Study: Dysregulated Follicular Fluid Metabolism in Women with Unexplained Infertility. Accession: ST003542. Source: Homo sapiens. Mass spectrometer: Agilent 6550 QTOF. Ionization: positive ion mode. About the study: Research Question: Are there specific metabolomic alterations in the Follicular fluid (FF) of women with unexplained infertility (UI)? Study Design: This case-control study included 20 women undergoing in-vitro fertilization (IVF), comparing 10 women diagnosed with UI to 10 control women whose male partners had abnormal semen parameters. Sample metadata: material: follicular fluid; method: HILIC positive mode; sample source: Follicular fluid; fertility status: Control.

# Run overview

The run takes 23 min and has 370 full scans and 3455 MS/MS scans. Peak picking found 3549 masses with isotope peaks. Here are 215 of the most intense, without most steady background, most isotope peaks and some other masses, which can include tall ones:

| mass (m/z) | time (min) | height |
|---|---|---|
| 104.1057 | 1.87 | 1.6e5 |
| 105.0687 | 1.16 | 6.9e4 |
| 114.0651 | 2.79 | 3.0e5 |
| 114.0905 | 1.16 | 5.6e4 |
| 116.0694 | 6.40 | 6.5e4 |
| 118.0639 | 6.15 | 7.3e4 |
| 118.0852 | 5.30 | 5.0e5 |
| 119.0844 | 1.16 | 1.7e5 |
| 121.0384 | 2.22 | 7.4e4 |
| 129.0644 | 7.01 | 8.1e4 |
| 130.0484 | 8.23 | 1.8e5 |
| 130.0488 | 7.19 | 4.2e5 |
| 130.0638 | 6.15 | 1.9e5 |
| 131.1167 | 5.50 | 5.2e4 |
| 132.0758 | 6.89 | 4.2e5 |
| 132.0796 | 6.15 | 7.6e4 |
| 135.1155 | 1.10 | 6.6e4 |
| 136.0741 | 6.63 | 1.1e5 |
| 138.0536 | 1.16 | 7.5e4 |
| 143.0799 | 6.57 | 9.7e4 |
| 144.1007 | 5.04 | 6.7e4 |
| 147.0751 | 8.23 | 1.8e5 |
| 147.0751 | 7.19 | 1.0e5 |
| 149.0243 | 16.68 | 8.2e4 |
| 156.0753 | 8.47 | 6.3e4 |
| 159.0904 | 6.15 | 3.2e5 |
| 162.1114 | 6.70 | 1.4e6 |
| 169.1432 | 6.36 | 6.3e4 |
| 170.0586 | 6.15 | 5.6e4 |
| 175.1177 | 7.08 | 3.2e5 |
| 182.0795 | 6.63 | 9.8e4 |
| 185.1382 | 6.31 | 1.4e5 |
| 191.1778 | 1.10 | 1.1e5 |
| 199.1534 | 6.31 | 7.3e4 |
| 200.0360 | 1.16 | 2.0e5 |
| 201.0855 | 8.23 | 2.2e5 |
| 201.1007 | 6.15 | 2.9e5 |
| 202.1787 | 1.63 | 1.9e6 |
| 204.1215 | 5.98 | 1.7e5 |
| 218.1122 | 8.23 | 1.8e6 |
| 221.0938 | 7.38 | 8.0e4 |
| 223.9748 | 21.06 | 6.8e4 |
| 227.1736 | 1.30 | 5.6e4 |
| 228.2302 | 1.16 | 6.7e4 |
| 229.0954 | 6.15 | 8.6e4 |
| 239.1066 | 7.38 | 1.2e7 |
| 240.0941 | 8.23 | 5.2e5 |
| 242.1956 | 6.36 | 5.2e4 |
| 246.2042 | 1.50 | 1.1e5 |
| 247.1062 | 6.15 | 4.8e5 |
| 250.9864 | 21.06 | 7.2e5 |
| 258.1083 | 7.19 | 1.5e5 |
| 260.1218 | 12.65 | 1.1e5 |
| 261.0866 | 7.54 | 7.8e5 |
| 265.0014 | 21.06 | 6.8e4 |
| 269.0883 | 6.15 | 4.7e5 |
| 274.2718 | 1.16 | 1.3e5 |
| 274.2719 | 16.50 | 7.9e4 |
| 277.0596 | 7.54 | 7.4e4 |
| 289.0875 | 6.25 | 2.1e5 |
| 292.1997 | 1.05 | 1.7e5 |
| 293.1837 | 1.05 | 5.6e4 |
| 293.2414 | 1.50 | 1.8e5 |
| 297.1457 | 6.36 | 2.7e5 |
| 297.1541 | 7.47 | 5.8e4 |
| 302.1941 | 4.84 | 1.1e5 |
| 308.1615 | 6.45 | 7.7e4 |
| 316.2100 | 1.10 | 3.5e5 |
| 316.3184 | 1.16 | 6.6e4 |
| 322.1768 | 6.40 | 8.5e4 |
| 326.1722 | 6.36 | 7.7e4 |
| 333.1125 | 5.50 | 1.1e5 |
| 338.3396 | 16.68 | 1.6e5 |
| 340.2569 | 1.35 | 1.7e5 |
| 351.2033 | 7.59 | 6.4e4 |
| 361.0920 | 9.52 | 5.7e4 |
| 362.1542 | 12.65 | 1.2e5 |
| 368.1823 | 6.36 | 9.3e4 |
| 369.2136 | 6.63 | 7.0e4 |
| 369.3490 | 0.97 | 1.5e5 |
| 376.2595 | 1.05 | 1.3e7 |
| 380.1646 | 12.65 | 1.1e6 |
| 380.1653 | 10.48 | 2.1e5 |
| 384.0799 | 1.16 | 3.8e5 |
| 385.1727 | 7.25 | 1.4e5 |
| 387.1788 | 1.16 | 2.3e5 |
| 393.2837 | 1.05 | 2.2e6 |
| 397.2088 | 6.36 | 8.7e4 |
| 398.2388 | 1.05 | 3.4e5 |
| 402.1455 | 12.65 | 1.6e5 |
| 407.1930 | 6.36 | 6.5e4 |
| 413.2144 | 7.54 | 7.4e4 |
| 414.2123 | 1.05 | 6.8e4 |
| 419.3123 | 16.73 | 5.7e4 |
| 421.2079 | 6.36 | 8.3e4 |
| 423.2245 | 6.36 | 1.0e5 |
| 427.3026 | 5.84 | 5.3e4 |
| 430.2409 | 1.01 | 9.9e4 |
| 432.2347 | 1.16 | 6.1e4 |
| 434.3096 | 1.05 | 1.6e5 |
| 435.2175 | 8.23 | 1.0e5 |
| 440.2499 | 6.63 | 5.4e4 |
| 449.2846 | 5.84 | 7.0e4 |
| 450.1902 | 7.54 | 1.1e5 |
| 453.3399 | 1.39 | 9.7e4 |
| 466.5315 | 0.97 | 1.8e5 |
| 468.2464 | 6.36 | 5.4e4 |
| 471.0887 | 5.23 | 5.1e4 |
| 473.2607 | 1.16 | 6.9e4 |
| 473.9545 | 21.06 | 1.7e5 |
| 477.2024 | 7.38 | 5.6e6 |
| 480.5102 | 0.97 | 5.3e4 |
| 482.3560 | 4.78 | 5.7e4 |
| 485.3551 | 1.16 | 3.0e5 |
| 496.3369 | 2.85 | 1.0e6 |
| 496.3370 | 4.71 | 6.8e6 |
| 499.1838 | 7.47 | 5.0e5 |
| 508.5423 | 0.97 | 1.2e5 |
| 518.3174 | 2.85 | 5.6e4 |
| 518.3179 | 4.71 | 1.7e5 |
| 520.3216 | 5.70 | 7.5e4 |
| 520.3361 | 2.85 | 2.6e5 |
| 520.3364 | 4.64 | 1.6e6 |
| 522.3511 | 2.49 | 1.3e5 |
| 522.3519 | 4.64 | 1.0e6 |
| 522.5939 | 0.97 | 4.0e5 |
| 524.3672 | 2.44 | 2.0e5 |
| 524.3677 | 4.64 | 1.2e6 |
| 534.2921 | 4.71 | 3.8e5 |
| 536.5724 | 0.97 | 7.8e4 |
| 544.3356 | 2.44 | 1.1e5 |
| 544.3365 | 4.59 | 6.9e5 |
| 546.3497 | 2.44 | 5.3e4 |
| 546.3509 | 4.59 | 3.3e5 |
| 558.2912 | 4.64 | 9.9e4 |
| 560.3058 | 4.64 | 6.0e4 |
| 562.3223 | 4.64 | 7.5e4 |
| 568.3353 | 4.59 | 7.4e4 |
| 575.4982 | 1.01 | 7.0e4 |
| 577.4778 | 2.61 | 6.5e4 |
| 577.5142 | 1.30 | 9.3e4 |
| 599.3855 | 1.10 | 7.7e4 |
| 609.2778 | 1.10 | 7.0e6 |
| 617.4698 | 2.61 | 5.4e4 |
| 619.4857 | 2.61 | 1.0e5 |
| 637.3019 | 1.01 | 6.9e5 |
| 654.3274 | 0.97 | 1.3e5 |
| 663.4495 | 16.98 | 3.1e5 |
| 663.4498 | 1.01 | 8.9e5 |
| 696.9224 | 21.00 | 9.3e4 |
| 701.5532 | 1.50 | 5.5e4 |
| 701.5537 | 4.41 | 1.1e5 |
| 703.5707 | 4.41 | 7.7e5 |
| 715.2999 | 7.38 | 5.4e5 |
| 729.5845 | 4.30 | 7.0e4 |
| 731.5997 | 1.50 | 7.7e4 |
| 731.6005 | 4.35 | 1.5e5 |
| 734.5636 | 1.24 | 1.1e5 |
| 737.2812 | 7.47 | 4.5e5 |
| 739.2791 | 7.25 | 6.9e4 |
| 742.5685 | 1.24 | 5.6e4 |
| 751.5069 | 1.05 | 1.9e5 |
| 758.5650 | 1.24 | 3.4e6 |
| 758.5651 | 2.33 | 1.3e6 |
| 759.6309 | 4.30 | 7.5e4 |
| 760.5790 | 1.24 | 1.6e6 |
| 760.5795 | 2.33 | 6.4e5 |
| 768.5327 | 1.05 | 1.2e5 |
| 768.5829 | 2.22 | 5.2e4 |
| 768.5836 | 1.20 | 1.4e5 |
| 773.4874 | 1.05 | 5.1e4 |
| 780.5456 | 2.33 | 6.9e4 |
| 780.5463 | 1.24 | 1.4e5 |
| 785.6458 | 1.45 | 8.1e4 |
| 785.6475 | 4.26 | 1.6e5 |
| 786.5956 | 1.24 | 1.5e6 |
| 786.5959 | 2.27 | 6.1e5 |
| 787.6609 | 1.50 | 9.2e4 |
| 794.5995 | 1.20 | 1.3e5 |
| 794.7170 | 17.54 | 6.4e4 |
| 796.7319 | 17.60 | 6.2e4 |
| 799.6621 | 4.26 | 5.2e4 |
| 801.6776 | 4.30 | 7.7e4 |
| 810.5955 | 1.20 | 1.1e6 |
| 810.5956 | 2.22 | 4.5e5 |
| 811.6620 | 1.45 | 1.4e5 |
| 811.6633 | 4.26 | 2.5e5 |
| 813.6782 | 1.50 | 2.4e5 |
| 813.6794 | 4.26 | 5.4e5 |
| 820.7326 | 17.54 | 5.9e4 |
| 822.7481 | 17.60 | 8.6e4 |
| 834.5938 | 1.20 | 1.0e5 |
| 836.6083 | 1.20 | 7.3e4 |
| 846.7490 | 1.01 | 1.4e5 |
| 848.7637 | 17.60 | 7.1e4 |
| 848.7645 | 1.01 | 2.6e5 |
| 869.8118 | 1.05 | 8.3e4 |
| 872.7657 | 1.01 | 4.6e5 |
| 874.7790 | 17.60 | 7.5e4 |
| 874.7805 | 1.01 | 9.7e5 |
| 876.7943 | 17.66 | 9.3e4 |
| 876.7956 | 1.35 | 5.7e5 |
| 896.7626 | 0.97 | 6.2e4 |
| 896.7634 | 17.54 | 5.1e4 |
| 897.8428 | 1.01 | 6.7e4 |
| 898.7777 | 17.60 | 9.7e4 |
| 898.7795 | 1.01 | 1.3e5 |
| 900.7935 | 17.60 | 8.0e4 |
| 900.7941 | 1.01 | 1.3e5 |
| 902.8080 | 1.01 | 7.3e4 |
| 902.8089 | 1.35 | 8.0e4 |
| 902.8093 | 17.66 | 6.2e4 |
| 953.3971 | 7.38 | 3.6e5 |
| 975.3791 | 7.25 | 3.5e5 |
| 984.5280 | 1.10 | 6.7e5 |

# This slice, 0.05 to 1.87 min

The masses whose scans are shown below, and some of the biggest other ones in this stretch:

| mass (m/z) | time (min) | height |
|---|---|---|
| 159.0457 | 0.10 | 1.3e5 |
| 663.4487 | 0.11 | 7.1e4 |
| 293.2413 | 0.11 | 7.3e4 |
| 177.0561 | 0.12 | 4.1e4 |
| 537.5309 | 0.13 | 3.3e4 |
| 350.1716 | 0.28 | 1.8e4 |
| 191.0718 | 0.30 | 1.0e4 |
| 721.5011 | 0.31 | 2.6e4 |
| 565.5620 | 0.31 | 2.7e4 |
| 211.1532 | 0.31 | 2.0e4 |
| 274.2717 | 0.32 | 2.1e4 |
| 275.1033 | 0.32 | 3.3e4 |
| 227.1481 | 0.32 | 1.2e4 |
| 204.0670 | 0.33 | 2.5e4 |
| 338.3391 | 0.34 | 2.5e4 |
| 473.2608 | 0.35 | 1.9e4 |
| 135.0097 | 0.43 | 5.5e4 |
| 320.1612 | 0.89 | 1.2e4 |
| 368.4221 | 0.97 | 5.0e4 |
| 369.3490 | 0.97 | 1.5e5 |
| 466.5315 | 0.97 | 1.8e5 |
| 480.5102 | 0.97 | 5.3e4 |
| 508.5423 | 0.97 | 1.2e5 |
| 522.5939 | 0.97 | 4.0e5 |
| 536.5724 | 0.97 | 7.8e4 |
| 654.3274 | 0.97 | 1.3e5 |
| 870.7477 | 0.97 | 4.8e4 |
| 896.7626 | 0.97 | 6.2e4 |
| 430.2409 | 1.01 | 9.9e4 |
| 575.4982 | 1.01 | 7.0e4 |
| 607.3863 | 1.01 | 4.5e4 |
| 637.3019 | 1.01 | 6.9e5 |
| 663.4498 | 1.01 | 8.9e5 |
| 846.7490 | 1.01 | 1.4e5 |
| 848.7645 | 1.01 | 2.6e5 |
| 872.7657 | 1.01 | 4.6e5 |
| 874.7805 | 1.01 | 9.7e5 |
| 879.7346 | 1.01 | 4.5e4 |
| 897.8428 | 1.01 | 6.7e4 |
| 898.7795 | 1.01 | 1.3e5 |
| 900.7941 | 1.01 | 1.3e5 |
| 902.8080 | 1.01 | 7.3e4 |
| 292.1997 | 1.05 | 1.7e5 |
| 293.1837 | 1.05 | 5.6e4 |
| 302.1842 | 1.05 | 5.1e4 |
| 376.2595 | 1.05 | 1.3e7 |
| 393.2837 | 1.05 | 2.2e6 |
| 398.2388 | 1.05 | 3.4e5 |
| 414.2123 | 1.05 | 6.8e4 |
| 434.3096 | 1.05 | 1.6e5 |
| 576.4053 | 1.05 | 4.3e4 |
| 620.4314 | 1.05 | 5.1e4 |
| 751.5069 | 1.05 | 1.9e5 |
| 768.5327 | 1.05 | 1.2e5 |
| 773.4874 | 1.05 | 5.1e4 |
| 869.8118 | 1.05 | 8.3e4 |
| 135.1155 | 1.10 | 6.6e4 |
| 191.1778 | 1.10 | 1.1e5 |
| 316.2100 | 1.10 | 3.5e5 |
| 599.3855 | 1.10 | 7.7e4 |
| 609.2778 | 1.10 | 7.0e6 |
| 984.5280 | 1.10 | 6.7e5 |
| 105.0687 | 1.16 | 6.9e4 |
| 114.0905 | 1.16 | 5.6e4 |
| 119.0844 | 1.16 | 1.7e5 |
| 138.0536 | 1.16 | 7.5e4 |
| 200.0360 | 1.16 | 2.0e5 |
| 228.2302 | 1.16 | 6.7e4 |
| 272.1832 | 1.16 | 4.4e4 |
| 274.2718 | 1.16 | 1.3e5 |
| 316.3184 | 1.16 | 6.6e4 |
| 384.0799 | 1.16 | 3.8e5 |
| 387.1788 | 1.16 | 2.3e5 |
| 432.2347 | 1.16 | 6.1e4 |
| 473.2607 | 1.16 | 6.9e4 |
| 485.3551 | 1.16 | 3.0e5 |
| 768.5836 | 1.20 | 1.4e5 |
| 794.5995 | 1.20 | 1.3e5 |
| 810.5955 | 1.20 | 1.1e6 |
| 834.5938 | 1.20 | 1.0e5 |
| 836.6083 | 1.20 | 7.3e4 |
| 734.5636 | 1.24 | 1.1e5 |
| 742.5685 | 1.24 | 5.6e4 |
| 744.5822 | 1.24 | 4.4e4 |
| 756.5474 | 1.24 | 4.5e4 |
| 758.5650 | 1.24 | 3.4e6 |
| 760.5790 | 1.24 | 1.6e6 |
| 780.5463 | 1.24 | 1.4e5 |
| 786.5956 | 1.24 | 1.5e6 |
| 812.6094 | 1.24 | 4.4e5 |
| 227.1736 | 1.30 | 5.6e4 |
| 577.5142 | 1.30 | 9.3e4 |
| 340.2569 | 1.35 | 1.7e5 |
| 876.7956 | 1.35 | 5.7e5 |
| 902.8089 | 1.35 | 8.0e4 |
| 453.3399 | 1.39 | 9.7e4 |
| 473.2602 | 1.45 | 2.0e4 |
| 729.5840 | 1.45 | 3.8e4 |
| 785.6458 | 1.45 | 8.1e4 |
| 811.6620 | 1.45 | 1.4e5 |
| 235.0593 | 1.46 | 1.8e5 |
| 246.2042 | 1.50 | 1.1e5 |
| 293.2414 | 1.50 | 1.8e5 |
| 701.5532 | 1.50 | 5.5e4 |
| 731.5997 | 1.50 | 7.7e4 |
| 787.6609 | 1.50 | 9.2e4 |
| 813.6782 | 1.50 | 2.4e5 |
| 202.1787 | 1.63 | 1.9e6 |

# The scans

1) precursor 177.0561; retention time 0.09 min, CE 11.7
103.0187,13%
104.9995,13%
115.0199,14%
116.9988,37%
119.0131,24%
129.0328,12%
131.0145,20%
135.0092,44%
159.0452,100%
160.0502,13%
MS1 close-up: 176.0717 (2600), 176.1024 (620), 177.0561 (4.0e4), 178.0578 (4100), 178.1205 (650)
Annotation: Reads as aluminium adduct ion (AlC5H12NO4+).

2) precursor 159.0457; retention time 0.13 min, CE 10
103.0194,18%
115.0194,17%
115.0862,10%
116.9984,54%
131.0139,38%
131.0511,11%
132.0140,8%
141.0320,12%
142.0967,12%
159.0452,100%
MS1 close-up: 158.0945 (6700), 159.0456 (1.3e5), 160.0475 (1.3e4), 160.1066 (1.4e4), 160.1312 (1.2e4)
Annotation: Precursor loses CO to 131.0511, C2H4 to 131.0139, C3H6 to 116.9984.

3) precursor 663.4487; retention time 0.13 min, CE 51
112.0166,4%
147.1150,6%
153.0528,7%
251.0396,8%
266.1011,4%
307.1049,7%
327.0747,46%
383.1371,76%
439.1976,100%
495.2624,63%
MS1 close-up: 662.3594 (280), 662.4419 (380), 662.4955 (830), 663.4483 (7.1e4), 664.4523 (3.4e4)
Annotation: Likely Tris(2,4-di-tert-butylphenyl)phosphate, CC(C)(C)c1ccc(OP(=O)(Oc2ccc(C(C)(C)C)cc2C(C)(C)C)Oc2ccc(C(C)(C)C)cc2C(C)(C)C)c(C(C)(C)C)c1 or a close isomer (C42H63O4P, [M+H]+). Likely class: Organic phosphoric acids and derivatives.
Ranked candidates for C42H63O4P [M+H]+: Tris(2,4-di-tert-butylphenyl)phosphate, CC(C)(C)c1ccc(OP(=O)(Oc2ccc(C(C)(C)C)cc2C(C)(C)C)Oc2ccc(C(C)(C)C)cc2C(C)(C)C)c(C(C)(C)C)c1: 41% | tris(3,5-ditert-butylphenyl) phosphate, CC(C)(C)c1cc(OP(=O)(Oc2cc(C(C)(C)C)cc(C(C)(C)C)c2)Oc2cc(C(C)(C)C)cc(C(C)(C)C)c2)cc(C(C)(C)C)c1: 3% | something else: 56%
Peak assignments: 147.1150 C11H15+ | 327.0747 C18H16O4P+ | 383.1371 C22H24O4P+ | 439.1976 C26H32O4P+

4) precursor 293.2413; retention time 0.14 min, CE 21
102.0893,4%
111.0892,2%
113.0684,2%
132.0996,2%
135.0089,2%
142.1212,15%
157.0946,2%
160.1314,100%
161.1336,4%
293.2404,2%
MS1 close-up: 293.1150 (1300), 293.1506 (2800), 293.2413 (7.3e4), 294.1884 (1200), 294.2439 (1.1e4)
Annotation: Tentatively Edetol, CC(O)CN(CCN(CC(C)O)CC(C)O)CC(C)O (C14H32N2O4, [M+H]+). Likely class: Organonitrogen compounds.
Ranked candidates for C14H32N2O4 [M+H]+: Edetol, CC(O)CN(CCN(CC(C)O)CC(C)O)CC(C)O: 53% | something else: 47%
Peak assignments: 142.1212 C8H16NO+ | 160.1314 C8H18NO2+ | 293.2404 C14H33N2O4+ precursor

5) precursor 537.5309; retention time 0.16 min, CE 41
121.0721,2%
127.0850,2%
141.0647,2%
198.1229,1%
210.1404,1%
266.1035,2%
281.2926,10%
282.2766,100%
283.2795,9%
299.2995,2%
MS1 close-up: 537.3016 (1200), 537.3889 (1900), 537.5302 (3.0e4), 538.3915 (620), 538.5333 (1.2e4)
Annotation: Tentatively N-[2-(hexadecanoylamino)ethyl]hexadecanamide, CCCCCCCCCCCCCCCC(=O)NCCNC(=O)CCCCCCCCCCCCCCC or a related isomer (C34H68N2O2, [M+H]+). Likely class: Fatty Acyls.
Peak assignments: 281.2926 C18H37N2+ | 282.2766 C18H36NO+

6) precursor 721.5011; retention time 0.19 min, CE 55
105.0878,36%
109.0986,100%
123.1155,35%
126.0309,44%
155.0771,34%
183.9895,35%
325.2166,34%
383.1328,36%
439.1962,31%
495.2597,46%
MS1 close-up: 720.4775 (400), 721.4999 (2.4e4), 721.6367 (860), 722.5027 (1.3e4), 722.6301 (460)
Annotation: Small ions: 123.1155 C9H15+.

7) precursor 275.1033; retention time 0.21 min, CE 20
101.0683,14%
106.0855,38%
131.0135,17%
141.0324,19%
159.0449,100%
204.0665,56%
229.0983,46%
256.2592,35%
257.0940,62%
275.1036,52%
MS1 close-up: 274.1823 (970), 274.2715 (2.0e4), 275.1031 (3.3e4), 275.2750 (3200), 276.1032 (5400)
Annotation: Precursor loses CH2O2 to 229.0983. Small ions: 106.0855 C4H12NO2+.

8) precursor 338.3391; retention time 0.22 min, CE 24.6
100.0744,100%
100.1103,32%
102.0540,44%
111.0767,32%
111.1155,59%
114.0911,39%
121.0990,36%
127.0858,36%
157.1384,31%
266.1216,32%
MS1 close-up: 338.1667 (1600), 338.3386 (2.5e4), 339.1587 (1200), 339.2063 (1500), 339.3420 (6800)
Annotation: Tentative composition C22H44NO+. Some main peaks are unassigned, so the spectrum may be mixed.

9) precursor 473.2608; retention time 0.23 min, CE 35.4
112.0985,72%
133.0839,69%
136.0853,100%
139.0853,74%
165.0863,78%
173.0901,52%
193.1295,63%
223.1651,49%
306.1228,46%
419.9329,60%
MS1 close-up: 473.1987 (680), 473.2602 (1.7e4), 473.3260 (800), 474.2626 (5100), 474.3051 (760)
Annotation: Small ions: 173.0901 C7H13N2O3+, 139.0853 C7H11N2O+, 136.0853 C7H10N3+.

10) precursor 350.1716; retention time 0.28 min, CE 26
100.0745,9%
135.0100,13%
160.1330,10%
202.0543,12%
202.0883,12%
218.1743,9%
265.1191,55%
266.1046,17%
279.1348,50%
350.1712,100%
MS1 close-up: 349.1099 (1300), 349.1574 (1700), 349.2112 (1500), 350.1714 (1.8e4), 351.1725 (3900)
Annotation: Small ions: 100.0745 C5H10NO+. Ranked ion formulas (unconfirmed): C14H28N3O5S+ 0.33.

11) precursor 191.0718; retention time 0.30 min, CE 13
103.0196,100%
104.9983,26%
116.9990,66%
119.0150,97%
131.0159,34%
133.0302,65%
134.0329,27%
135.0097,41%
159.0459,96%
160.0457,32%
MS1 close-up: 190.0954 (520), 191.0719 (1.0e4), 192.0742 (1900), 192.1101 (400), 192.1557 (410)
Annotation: Precursor loses CH4O to 159.0459, C4H8 to 135.0097. Ranked ion formulas (unconfirmed): C8H15O3S+ 0.59. Assuming C8H15O3S+: fragment formulas: 159.0459 C7H11O2S+, 135.0097 C4H7O3S+, 133.0302 C5H9O2S+, 119.0150 C4H7O2S+, 116.9990 C4H5O2S+, 104.9983 C3H5O2S+, 103.0196 C4H7OS+.

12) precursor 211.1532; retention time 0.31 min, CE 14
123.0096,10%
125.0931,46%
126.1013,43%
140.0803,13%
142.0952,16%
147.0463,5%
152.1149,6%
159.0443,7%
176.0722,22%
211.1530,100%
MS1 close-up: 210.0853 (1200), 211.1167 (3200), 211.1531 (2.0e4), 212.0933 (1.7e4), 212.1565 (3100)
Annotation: Small ions: 140.0803 C6H10N3O+, 126.1013 C6H12N3+.

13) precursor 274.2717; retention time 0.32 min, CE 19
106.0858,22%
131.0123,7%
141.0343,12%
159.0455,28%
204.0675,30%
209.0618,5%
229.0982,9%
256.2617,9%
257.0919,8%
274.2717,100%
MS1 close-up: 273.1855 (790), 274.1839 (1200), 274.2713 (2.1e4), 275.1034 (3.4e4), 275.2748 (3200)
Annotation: Likely formula C16H35NO2 ([M+H]+, ion C16H36NO2+).

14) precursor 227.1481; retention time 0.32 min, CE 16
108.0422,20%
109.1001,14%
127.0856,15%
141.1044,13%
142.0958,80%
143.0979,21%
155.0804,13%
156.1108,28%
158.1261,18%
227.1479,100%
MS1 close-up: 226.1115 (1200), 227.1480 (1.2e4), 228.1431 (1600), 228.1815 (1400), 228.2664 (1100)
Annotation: Small ions: 142.0958 C6H12N3O+, 127.0856 C6H11N2O+.

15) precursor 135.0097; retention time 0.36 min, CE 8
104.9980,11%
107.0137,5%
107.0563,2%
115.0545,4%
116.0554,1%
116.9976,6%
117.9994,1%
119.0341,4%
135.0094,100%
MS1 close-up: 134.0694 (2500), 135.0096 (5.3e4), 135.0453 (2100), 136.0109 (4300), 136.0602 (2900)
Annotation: Precursor loses CO to 107.0137, CH2O to 104.9980.

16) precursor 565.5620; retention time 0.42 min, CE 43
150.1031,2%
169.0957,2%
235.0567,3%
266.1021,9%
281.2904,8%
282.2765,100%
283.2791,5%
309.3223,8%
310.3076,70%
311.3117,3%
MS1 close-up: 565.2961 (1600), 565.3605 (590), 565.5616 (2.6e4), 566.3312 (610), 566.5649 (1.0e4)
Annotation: Likely N-[2-(hexadecanoylamino)ethyl]octadecanamide, CCCCCCCCCCCCCCCCCC(=O)NCCNC(=O)CCCCCCCCCCCCCCC or a close isomer (C36H72N2O2, [M+H]+).
Peak assignments: 282.2765 C18H36NO+ | 309.3223 C20H41N2+ | 310.3076 C20H40NO+

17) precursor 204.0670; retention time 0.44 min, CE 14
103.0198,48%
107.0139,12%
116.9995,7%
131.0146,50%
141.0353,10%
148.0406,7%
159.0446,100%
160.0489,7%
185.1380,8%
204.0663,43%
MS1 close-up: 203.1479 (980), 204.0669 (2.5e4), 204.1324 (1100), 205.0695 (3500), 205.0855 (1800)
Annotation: Precursor loses CH3NO to 159.0446.

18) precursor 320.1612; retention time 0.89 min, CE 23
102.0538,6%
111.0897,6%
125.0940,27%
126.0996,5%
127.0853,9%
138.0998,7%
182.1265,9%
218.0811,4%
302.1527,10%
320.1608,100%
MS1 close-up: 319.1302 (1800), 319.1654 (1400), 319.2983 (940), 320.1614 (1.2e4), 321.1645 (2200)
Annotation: Small ions: 127.0853 C6H11N2O+, 102.0538 C4H8NO2+.

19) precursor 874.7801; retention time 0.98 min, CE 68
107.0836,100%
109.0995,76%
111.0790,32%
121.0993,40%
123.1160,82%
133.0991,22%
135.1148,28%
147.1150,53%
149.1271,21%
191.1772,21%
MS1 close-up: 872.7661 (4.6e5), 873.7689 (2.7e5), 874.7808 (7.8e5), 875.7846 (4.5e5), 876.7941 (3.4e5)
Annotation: Likely formula C55H100O6 ([M+NH4]+, ion C55H104NO6+). Likely class: Glycerolipids.
Peak assignments: 107.0836 C8H11+ | 109.0995 C8H13+ | 111.0790 C7H11O+ | 121.0993 C9H13+ | 123.1160 C9H15+ | 133.0991 C10H13+ | 135.1148 C10H15+ | 147.1150 C11H15+ | 191.1772 C14H23+

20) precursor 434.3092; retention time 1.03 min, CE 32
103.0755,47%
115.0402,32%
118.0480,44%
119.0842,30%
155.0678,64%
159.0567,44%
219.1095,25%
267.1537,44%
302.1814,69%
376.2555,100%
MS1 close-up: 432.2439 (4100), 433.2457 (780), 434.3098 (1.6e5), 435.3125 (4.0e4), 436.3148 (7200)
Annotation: Ion formula C23H40N5O3+; adduct and structure open. Another ion of the same compound would help confirm this.
Peak assignments: 115.0402 C8H5N+• | 118.0480 C4H8NO3+ | 119.0842 C9H11+ | 155.0678 C8H11O3+ | 219.1095 C12H15N2O2+ | 376.2555 C21H34N3O3+

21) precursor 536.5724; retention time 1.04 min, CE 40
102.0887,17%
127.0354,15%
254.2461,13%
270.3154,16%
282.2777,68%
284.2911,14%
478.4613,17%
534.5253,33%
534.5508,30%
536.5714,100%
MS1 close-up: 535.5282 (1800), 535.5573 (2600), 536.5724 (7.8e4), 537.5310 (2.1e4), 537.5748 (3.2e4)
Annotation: Tentative composition C36H74NO+. This spectrum alone may not be enough to confirm it.

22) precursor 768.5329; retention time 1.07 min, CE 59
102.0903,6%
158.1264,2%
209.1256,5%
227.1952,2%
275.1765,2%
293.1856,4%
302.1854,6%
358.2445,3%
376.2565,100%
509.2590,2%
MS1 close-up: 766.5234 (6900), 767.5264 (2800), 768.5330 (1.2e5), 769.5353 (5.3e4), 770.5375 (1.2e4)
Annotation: Tentatively CC(C)(C)C(=O)Nc1cc(NC(=O)C(C)(C)C)cc(NC(=O)C(C)(C)C)c1 (C21H33N3O3, [2M+NH4]+). Another ion of the same compound would help confirm this.
Peak assignments: 102.0903 C5H12NO+ | 209.1256 C11H17N2O2+ | 376.2565 C23H36O4+•

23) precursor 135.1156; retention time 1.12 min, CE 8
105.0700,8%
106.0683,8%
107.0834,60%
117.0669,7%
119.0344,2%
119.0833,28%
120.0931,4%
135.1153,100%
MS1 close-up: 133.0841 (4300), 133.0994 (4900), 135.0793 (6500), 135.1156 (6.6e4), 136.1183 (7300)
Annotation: Likely formula C10H16O ([M+H-H2O]+, ion C10H15+). A better scan would help confirm this.
Ranked candidates for C10H16O [M+H-H2O]+: Carveol, C=C(C)C1CC=C(C)C(O)C1: 15% | 1,6,6-trimethyl-2-methylidenecyclohex-3-en-1-ol, C=C1C=CCC(C)(C)C1(C)O: 6% | something else: 79%
Peak assignments: 107.0834 C8H11+ | 119.0833 C9H11+ | 135.1153 C10H15+ precursor

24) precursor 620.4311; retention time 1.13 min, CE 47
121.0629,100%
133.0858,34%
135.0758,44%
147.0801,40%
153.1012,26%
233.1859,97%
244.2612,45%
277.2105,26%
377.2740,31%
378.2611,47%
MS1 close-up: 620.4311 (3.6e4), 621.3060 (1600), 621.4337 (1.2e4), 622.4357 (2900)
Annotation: No confident match or formula.

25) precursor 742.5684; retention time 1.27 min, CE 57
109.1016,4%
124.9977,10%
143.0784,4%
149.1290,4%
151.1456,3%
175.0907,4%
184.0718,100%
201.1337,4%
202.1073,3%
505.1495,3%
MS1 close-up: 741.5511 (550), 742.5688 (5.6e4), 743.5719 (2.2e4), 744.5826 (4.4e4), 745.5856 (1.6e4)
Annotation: Likely formula C42H80NO7P ([M+H]+, ion C42H81NO7P+). Likely class: Glycerophospholipids.
Peak assignments: 124.9977 C2H6O4P+ | 184.0718 C5H15NO4P+

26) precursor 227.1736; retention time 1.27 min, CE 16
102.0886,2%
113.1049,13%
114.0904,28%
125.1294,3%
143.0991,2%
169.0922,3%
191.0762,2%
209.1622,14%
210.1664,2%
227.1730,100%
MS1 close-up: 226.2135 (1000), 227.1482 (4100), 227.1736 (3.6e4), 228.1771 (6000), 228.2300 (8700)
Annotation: Ion formula C12H23N2O2+; adduct and structure open. A better scan would help confirm this.
Peak assignments: 114.0904 C6H12NO+ | 209.1622 C12H21N2O+ | 227.1730 C12H23N2O2+ precursor

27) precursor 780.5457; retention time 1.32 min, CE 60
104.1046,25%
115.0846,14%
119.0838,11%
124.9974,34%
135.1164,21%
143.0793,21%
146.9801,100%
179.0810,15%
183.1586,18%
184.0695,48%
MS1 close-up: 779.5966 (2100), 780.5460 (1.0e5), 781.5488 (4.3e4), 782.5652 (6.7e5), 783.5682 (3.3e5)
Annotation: Ion formula C42H80NNaO8P+; adduct and structure open. Another ion of the same compound would help confirm this.

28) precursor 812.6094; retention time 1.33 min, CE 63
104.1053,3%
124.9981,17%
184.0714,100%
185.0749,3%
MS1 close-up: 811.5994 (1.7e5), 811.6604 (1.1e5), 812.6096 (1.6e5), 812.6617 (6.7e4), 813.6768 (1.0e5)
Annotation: Lipid PC 38:3 (C46H86NO8P, [M+H]+); chains and positions are not fixed.
Peak assignments: 124.9981 C2H6O4P+ | 184.0714 C5H15NO4P+

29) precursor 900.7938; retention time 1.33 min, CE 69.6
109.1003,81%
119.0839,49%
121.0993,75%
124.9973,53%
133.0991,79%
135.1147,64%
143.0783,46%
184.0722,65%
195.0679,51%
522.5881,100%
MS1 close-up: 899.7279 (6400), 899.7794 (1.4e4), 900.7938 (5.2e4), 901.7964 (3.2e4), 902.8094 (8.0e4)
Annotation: Small ions: 119.0839 C9H11+, 109.1003 C8H13+.

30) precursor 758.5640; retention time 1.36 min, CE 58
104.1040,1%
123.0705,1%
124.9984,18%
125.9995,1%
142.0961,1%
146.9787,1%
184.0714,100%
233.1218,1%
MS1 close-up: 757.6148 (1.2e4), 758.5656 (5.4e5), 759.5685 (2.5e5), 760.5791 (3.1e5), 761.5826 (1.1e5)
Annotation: Fragments are those of a phosphatidylcholine. Mass fits PC 34:2, C42H80NO8P, as [M+H]+. Sum composition; the individual chains are not resolved.
Peak assignments: 124.9984 C2H6O4P+ | 184.0714 C5H15NO4P+

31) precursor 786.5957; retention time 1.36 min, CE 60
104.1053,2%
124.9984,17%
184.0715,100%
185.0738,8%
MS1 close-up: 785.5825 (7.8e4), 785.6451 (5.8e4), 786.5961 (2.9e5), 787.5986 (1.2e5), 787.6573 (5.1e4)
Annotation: Ion formula C44H85NO8P+; adduct and structure open. Likely class: Glycerophospholipids.
Peak assignments: 124.9984 C2H6O4P+ | 184.0715 C5H15NO4P+

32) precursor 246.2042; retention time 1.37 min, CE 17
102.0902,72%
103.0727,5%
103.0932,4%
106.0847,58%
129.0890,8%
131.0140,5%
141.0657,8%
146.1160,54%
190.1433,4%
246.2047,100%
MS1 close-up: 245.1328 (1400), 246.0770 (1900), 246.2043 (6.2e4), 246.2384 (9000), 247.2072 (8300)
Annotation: Likely formula C13H27NO3 ([M+H]+, ion C13H28NO3+).
Ranked candidates for C13H27NO3 [M+H]+: CC1(C)CC(O)CC(C)(C)N1CCOCCO (in silico): 18% | CC1(C)CC(OCCO)CC(C)(C)N1CCO: 5% | CC(C)(O)CON1C(C)(C)CC(O)CC1(C)C: 3% | something else: 74%
Peak assignments: 102.0902 C5H12NO+ | 106.0847 C4H12NO2+ | 129.0890 C7H13O2+ | 146.1160 C7H16NO2+ | 246.2047 C13H28NO3+ precursor

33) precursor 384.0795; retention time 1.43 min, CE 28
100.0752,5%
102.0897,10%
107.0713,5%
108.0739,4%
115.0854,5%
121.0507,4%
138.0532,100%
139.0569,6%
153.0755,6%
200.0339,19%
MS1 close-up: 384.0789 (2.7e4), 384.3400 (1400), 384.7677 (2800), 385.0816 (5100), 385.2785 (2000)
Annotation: Tentatively COc1ccnc(CS(=O)c2nc3ccc(C(O)(F)F)cc3[nH]2)c1OC or a related isomer (C16H15F2N3O4S, [M+H]+). Likely class: Benzimidazoles.
Peak assignments: 100.0752 C5H10NO+ | 102.0897 C5H12NO+ | 115.0854 C5H11N2O+ | 138.0532 C7H8NO2+ | 200.0339 C8H7FNO4+

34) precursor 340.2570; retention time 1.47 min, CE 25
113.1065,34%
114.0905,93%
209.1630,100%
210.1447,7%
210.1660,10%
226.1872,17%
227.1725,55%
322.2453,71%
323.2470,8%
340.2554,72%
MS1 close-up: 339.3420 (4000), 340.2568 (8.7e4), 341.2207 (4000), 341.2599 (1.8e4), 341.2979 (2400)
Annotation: Tentatively O=C1CCCCCNC(=O)CCCCCNC(=O)CCCCCN1 or a related isomer (C18H33N3O3, [M+H]+). Likely class: Lactams.
Ranked candidates for C18H33N3O3 [M+H]+: O=C1CCCCCNC(=O)CCCCCNC(=O)CCCCCN1: 41% | something else: 59%
Peak assignments: 113.1065 C6H13N2+ | 114.0905 C6H12NO+ | 209.1630 C12H21N2O+ | 227.1725 C12H23N2O2+ | 322.2453 C18H32N3O2+ | 340.2554 C18H34N3O3+ precursor

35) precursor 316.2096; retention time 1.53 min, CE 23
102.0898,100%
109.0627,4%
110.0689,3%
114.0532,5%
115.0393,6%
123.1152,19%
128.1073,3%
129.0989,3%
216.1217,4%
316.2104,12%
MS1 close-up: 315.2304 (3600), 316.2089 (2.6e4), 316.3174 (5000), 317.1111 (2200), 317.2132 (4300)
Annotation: Tentative composition C16H30NO5+. This spectrum alone may not be enough to confirm it.
Peak assignments: 102.0898 C5H12NO+ | 114.0532 C5H8NO2+ | 123.1152 C9H15+ | 316.2104 C16H30NO5+ precursor

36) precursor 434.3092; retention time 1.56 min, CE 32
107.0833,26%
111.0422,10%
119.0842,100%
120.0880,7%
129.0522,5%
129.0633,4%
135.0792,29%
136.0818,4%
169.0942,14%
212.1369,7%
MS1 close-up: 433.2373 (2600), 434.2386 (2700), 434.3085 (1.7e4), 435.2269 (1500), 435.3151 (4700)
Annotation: Tentative composition C23H40N5O3+. Another ion of the same compound would help confirm this.
Peak assignments: 111.0422 C6H7O2+ | 119.0842 C9H11+ | 135.0792 C9H11O+ | 169.0942 C6H11N5O+• | 212.1369 C10H18N3O2+

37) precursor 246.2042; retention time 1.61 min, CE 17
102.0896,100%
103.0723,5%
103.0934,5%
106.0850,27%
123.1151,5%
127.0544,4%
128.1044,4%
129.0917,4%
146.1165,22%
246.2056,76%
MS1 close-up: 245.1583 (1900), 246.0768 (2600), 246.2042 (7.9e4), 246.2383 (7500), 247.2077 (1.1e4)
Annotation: Small ions: 106.0850 C4H12NO2+.

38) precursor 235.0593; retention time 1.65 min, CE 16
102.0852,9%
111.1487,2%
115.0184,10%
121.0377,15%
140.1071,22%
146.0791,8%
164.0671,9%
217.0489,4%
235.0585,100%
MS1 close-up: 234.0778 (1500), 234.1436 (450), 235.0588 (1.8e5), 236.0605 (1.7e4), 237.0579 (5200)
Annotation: Precursor loses H2O to 217.0489.

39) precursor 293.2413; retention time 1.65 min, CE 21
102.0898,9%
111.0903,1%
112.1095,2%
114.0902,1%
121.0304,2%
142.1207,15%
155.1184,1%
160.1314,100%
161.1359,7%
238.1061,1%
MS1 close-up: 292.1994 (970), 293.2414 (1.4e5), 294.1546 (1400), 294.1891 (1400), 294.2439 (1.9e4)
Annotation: Tentatively Edetol, CC(O)CN(CCN(CC(C)O)CC(C)O)CC(C)O (C14H32N2O4, [M+H]+). Likely class: Organonitrogen compounds.
Ranked candidates for C14H32N2O4 [M+H]+: Edetol, CC(O)CN(CCN(CC(C)O)CC(C)O)CC(C)O: 53% | something else: 47%
Peak assignments: 102.0898 C5H12NO+ | 142.1207 C8H16NO+ | 160.1314 C8H18NO2+

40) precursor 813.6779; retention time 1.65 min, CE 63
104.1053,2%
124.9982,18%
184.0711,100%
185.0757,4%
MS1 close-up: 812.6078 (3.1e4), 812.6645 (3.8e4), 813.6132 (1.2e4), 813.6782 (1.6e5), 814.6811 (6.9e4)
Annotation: Lipid SM 42:2;O2 (C47H93N2O6P, [M+H]+); chains and positions are not fixed.
Peak assignments: 124.9982 C2H6O4P+ | 184.0711 C5H15NO4P+

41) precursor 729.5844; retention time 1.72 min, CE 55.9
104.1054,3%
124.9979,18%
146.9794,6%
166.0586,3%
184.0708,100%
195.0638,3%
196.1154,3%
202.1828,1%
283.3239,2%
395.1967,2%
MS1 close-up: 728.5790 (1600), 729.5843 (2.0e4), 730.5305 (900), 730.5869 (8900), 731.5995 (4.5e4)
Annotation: Likely formula C41H81N2O6P ([M+H]+, ion C41H82N2O6P+). Likely class: Sphingolipids.
Peak assignments: 124.9979 C2H6O4P+ | 184.0708 C5H15NO4P+

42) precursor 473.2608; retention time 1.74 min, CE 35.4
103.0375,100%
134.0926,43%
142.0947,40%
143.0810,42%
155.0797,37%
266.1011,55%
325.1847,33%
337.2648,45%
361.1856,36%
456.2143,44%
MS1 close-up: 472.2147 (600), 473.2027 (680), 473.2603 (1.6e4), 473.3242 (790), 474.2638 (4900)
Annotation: Small ions: 155.0797 C7H11N2O2+, 103.0375 C4H7O3+.

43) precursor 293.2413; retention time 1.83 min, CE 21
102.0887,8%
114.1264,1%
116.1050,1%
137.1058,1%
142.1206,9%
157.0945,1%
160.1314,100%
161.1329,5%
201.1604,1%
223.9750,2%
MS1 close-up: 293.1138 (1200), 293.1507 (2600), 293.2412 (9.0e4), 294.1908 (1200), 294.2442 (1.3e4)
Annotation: Tentatively Edetol, CC(O)CN(CCN(CC(C)O)CC(C)O)CC(C)O (C14H32N2O4, [M+H]+). Likely class: Organonitrogen compounds.
Ranked candidates for C14H32N2O4 [M+H]+: Edetol, CC(O)CN(CCN(CC(C)O)CC(C)O)CC(C)O: 53% | something else: 47%
Peak assignments: 142.1206 C8H16NO+ | 160.1314 C8H18NO2+

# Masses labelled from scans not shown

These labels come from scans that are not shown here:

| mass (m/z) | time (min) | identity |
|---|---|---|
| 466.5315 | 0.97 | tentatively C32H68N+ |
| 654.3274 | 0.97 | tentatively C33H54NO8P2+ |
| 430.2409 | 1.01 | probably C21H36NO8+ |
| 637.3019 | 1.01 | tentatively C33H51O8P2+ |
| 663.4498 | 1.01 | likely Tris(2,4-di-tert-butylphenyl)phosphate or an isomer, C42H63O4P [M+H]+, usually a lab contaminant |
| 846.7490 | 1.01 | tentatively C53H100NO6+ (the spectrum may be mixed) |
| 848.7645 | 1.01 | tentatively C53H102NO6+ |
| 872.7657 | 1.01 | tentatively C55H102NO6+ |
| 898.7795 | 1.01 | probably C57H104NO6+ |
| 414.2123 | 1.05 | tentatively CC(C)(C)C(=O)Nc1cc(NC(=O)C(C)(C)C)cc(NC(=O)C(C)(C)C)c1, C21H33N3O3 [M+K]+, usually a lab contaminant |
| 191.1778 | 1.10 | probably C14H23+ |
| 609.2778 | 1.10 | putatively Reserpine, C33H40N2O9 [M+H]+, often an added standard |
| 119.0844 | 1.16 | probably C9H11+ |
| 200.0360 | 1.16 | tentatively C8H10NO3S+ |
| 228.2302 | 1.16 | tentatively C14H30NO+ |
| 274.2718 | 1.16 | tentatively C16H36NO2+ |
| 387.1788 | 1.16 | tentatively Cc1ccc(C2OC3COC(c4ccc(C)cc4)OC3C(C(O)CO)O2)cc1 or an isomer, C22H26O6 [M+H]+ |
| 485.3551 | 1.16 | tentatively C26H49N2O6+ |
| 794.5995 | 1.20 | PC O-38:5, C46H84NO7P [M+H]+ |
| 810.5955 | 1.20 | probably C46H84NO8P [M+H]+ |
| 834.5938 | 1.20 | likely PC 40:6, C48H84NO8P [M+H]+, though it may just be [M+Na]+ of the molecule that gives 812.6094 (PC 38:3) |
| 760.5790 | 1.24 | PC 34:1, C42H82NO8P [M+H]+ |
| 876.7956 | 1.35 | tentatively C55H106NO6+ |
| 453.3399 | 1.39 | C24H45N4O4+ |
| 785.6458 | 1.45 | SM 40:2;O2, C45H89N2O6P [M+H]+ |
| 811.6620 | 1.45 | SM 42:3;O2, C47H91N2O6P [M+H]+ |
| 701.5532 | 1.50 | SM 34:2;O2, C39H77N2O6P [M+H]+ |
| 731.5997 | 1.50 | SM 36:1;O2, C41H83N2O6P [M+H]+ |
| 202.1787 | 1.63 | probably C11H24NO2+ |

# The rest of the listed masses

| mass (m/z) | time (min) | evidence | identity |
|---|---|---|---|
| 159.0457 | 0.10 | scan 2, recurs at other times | unlabelled (perhaps background, or a peak's tail) |
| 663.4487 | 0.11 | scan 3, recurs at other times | likely Tris(2,4-di-tert-butylphenyl)phosphate or an isomer, C42H63O4P [M+H]+, usually a lab contaminant (perhaps background, or a peak's tail) |
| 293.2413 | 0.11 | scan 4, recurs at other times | tentatively Edetol, C14H32N2O4 [M+H]+, usually a lab contaminant (perhaps background, or a peak's tail) |
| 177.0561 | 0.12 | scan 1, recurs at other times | probably an aluminium adduct ion (perhaps background, or a peak's tail) |
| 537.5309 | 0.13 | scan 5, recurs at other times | tentatively N-[2-(hexadecanoylamino)ethyl]hexadecanamide or an isomer, C34H68N2O2 [M+H]+, usually a lab contaminant (perhaps background, or a peak's tail) |
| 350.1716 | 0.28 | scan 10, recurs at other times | unlabelled (perhaps background, or a peak's tail) |
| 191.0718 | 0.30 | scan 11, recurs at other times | unlabelled (perhaps background, or a peak's tail) |
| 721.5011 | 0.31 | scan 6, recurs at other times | unlabelled (perhaps background, or a peak's tail) |
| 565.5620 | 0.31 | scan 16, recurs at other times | likely N-[2-(hexadecanoylamino)ethyl]octadecanamide or an isomer, C36H72N2O2 [M+H]+, usually a lab contaminant (perhaps background, or a peak's tail) |
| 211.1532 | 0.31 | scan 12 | unlabelled |
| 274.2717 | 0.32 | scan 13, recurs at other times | probably C16H35NO2 [M+H]+ (perhaps background, or a peak's tail) |
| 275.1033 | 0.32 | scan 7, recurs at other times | unlabelled (perhaps background, or a peak's tail) |
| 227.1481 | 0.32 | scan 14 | unlabelled |
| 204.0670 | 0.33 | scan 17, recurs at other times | unlabelled (perhaps background, or a peak's tail) |
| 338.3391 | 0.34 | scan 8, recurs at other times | tentatively C22H44NO+ (the spectrum may be mixed) (perhaps background, or a peak's tail) |
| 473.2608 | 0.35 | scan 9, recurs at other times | unlabelled (perhaps background, or a peak's tail) |
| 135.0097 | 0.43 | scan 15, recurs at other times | unlabelled (perhaps background, or a peak's tail) |
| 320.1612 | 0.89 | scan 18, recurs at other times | unlabelled (perhaps background, or a peak's tail) |
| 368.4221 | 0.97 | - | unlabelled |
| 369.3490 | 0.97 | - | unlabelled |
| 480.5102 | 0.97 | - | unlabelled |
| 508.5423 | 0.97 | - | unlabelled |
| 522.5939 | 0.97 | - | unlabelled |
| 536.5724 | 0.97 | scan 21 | tentatively C36H74NO+ |
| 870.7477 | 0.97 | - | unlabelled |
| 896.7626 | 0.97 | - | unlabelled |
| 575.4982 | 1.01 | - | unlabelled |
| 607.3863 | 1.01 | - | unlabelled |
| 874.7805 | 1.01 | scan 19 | probably C55H100O6 [M+NH4]+ |
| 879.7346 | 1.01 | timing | probably [M+Na]+ of the molecule that gives 874.7805 (C55H100O6) |
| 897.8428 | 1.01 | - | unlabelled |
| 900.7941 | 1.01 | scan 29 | unlabelled |
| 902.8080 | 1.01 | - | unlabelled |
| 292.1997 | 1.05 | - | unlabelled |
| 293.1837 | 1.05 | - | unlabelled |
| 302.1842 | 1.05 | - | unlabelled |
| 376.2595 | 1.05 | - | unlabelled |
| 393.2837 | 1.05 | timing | probably [M+NH4]+ of the molecule that gives 414.2123 (C21H33N3O3), usually a lab contaminant |
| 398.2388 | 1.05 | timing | probably [M+Na]+ of the molecule that gives 414.2123 (C21H33N3O3), usually a lab contaminant |
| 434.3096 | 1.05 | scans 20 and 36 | probably C23H40N5O3+ |
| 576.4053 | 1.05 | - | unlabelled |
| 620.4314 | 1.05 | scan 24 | unlabelled |
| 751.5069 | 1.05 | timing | probably [2M+H]+ of the molecule that gives 414.2123 (C21H33N3O3), usually a lab contaminant |
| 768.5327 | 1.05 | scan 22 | tentatively CC(C)(C)C(=O)Nc1cc(NC(=O)C(C)(C)C)cc(NC(=O)C(C)(C)C)c1, C21H33N3O3 [2M+NH4]+, usually a lab contaminant |
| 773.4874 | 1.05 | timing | probably [2M+Na]+ of the molecule that gives 414.2123 (C21H33N3O3), usually a lab contaminant |
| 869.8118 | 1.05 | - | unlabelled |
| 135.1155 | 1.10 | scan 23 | probably C10H16O [M+H-H2O]+ |
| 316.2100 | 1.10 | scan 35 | tentatively C16H30NO5+ |
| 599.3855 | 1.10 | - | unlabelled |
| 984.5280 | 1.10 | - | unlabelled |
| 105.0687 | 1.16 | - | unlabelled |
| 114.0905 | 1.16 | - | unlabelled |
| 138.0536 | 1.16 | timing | probably an in-source fragment of the molecule that gives 384.0799 (C16H15F2N3O4S) |
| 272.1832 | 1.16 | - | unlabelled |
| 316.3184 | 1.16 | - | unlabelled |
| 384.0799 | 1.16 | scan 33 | tentatively COc1ccnc(CS(=O)c2nc3ccc(C(O)(F)F)cc3[nH]2)c1OC or an isomer, C16H15F2N3O4S [M+H]+ |
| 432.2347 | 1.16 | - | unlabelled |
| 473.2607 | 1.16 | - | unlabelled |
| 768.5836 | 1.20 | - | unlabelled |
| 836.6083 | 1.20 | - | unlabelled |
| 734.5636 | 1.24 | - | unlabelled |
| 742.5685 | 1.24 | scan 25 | probably C42H80NO7P [M+H]+ |
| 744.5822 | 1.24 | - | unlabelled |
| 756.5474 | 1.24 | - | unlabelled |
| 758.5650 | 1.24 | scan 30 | PC 34:2, C42H80NO8P [M+H]+ |
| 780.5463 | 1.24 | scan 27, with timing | probably [M+Na]+ of the molecule that gives 758.5650 (PC 34:2) |
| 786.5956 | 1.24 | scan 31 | C44H85NO8P+ |
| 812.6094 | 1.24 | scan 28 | PC 38:3, C46H86NO8P [M+H]+ |
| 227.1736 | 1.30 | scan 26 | probably C12H23N2O2+ |
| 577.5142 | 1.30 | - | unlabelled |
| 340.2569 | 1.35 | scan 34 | tentatively O=C1CCCCCNC(=O)CCCCCNC(=O)CCCCCN1 or an isomer, C18H33N3O3 [M+H]+, usually a lab contaminant |
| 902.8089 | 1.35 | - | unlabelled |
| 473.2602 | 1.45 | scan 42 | unlabelled |
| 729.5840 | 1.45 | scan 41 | probably C41H81N2O6P [M+H]+ |
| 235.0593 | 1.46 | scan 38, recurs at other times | unlabelled (perhaps background, or a peak's tail) |
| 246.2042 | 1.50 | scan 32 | probably C13H27NO3 [M+H]+ |
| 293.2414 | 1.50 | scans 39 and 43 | tentatively Edetol, C14H32N2O4 [M+H]+, usually a lab contaminant |
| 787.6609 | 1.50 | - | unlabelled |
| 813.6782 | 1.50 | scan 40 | SM 42:2;O2, C47H93N2O6P [M+H]+ |

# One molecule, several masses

- At 1.01 min, 2 masses probably come from one molecule, C55H100O6: 874.7805 [M+NH4]+ and 879.7346 [M+Na]+.
- At 1.05 min, 5 masses probably come from one molecule, tentatively CC(C)(C)C(=O)Nc1cc(NC(=O)C(C)(C)C)cc(NC(=O)C(C)(C)C)c1 (C21H33N3O3), usually a lab contaminant: 414.2123 [M+K]+, 398.2388 [M+Na]+, 393.2837 [M+NH4]+, 751.5069 [2M+H]+ and 773.4874 [2M+Na]+.
- At 1.16 min, 2 masses probably come from one molecule, tentatively COc1ccnc(CS(=O)c2nc3ccc(C(O)(F)F)cc3[nH]2)c1OC or an isomer (C16H15F2N3O4S): 384.0799 [M+H]+ and 138.0536 fragment.
- At 1.24 min, 2 masses probably come from one molecule, PC 34:2 (C42H80NO8P): 758.5650 [M+H]+ and 780.5463 [M+Na]+.